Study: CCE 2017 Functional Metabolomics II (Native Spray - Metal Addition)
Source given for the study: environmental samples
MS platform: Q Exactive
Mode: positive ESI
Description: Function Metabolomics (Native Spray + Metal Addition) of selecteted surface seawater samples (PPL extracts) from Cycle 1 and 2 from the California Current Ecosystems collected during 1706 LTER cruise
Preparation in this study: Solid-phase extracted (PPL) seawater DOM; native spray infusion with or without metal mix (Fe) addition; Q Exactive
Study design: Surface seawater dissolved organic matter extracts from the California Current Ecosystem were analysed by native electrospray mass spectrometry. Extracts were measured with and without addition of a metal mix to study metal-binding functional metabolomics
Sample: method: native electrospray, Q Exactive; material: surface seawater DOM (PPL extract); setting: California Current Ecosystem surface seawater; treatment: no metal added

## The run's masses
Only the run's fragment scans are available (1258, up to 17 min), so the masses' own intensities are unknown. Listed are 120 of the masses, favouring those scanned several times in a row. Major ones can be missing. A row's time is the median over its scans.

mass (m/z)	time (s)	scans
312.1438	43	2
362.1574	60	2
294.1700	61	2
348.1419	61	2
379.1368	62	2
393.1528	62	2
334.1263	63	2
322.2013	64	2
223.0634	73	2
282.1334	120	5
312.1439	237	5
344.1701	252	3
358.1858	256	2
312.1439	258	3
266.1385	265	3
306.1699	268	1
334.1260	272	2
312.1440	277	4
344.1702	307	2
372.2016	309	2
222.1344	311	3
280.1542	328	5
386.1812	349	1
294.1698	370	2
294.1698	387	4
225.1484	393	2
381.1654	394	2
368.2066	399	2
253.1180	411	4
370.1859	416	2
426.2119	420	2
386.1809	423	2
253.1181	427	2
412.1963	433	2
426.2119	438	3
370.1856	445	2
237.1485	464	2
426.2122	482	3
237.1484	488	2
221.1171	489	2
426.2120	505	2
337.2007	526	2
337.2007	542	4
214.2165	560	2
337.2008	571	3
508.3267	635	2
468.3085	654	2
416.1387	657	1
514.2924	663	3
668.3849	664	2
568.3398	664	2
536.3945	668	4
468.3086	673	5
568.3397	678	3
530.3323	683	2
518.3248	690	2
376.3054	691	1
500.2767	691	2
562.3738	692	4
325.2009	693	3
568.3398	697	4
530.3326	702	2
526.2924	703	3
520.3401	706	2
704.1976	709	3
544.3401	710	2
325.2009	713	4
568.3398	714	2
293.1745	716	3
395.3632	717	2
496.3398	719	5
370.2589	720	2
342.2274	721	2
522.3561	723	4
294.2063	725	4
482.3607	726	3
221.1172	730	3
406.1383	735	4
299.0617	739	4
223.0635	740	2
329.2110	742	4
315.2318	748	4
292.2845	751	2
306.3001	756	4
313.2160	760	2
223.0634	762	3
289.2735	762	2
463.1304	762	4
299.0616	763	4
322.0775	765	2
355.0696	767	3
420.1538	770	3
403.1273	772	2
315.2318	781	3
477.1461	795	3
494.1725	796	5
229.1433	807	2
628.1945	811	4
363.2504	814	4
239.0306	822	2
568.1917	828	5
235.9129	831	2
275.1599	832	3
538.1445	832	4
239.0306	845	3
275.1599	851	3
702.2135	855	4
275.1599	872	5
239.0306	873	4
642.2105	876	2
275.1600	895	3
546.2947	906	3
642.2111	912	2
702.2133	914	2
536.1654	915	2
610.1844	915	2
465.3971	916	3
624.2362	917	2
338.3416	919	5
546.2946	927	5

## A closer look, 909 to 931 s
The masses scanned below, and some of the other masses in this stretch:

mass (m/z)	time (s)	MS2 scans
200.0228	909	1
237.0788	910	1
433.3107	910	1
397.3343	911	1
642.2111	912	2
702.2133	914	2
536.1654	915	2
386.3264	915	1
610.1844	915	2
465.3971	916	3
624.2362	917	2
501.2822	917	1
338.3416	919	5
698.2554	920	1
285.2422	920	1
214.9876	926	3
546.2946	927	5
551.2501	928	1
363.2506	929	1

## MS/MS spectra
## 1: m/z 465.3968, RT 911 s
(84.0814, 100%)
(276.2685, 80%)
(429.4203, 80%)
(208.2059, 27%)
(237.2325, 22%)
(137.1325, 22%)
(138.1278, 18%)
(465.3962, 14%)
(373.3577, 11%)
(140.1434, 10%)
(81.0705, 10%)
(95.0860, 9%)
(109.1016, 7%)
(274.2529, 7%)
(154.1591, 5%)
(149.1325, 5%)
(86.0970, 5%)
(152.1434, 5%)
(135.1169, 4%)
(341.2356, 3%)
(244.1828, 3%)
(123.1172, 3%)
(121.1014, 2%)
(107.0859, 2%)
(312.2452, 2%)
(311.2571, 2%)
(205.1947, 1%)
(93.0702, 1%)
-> Losses from the precursor: HCl to 429.4203. Fragments with one fitting formula: 140.1434 C9H18N+, 138.1278 C9H16N+, 137.1325 C10H17+, 84.0814 C5H10N+, 81.0705 C6H9+. Possible markers: 84.0814 (lysine or pipecolate immonium). No formula scored well. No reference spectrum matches.

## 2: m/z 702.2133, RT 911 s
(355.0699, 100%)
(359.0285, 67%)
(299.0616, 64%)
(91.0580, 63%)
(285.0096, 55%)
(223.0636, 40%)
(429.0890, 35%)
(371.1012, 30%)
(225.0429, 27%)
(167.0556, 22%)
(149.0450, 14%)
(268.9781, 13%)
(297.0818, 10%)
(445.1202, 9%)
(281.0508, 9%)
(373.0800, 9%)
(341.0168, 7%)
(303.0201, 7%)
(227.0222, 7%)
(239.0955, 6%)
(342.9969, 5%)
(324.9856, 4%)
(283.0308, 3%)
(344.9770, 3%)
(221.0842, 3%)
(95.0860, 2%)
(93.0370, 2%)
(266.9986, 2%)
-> Reads as siloxane background ion. (p = 0.95)

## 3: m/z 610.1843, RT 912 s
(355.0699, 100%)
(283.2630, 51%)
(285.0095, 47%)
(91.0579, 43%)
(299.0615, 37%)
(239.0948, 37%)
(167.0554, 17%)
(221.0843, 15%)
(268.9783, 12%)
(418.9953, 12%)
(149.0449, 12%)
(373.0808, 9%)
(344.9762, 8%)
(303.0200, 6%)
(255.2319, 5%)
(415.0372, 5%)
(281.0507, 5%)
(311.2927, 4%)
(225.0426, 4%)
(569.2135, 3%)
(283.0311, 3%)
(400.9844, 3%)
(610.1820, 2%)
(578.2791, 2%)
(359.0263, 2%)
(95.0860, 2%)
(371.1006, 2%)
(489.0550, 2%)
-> Reads as siloxane background ion. (p = 0.95)

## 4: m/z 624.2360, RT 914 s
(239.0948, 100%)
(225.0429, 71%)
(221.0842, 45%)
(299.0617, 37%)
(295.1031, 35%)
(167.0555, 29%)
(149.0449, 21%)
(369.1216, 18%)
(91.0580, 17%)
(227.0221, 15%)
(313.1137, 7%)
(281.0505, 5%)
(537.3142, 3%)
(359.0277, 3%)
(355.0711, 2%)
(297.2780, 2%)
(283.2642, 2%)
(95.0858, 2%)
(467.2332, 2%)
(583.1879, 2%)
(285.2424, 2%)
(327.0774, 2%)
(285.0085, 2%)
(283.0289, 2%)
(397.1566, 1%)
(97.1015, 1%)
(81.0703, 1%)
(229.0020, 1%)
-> Reads as siloxane background ion. (p = 0.95)

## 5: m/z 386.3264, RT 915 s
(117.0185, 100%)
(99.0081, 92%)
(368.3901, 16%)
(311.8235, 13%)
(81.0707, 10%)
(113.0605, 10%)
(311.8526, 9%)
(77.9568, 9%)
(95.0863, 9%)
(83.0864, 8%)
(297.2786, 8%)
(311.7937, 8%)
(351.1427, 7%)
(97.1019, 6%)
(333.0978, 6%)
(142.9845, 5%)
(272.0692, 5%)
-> Tentatively Octadecyl fumarate, CCCCCCCCCCCCCCCCCCOC(=O)C=CC(=O)O or a related isomer (C22H40O4, [M+NH4]+). (p = 0.52).
Candidates for C22H40O4 [M+NH4]+, with the chance of each:
  Octadecyl fumarate, CCCCCCCCCCCCCCCCCCOC(=O)C=CC(=O)O 0.36
  dinonyl (Z)-but-2-enedioate, CCCCCCCCCOC(=O)C=CC(=O)OCCCCCCCCC 0.05
  something else 0.59

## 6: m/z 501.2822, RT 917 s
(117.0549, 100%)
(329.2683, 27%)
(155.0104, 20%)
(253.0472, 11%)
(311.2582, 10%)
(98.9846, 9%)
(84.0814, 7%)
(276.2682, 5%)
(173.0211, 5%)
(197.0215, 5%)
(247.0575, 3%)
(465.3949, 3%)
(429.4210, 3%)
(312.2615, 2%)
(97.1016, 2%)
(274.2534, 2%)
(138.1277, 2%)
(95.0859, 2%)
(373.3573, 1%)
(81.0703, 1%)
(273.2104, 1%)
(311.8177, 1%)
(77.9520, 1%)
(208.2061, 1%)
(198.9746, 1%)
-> Assigned product ions: 329.2683 C19H37O4+, 311.2582 C19H35O3+, 253.0472 C8H14O7P+, 155.0104 C3H8O5P+, 117.0549 C5H9O3+, 98.9846 H4O4P+. A weak lead: LPG 16:0;O, C22H45O10P, [M+H]+. (p = 0.62)

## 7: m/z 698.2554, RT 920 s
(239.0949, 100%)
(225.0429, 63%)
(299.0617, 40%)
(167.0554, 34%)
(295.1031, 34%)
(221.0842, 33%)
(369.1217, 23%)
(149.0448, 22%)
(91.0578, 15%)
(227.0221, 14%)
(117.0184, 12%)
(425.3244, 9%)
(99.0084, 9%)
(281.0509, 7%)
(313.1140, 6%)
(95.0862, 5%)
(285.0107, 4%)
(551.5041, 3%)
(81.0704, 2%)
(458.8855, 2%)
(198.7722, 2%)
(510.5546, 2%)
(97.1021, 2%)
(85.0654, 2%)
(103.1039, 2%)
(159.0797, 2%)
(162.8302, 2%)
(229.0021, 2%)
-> Reads as siloxane background ion. (p = 0.95)

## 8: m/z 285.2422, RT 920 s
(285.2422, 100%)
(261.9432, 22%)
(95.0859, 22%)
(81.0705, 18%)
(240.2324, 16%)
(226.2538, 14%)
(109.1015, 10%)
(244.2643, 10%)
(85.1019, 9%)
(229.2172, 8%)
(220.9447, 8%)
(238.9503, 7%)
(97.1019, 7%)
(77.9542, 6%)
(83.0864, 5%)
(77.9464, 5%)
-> Ion C17H33O3+, likely [M+H]+ of C17H32O3; structure open.

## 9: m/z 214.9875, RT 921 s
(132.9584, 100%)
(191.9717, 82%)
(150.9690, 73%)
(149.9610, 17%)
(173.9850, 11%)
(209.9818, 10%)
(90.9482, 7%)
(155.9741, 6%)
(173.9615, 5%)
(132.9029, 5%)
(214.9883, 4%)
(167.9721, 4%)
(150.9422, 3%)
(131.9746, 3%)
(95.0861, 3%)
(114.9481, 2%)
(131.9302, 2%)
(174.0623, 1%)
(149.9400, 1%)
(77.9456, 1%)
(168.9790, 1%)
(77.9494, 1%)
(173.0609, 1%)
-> Reads as inorganic or metal-containing ion. (p = 0.80)

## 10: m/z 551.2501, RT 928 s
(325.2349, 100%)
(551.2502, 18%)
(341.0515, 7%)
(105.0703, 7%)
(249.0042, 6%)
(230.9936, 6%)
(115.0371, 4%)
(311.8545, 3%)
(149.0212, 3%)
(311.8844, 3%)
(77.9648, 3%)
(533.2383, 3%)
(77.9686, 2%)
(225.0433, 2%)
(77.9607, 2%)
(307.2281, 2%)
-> Probably SQMG 14:0, C23H44O11S, as [M+Na]+. (p = 0.79)

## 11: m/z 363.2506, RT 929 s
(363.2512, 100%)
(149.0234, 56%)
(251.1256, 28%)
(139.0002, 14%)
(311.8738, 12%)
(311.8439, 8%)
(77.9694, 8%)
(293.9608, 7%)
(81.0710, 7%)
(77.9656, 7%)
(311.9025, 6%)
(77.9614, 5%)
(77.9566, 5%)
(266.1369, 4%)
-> Ion formula probably C20H36NaO4+. This spectrum alone may not be enough to confirm it.

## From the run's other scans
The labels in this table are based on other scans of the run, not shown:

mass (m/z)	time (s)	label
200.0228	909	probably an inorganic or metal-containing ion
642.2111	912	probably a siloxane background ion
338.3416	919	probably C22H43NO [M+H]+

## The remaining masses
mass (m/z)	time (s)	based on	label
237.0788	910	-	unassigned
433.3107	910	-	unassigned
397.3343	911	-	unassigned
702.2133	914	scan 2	probably a siloxane background ion
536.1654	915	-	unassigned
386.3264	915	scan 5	tentatively Octadecyl fumarate or an isomer, C22H40O4 [M+NH4]+, usually a lab contaminant
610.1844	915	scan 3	probably a siloxane background ion
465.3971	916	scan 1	unassigned
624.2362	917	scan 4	probably a siloxane background ion
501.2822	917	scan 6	tentatively LPG 16:0;O, C22H45O10P [M+H]+
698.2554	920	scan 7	probably a siloxane background ion
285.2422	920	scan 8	probably C17H32O3 [M+H]+
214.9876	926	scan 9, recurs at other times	probably an inorganic or metal-containing ion (perhaps background, or a peak's tail)
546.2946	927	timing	probably [M+NH4]+ of the molecule that gives 551.2501 (likely SQMG 14:0)
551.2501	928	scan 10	likely SQMG 14:0, C23H44O11S [M+Na]+
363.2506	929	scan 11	tentatively C20H36NaO4+

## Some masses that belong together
- At 928 s, 2 masses probably come from one molecule, likely SQMG 14:0 (C23H44O11S): 551.2501 [M+Na]+ and 546.2946 [M+NH4]+.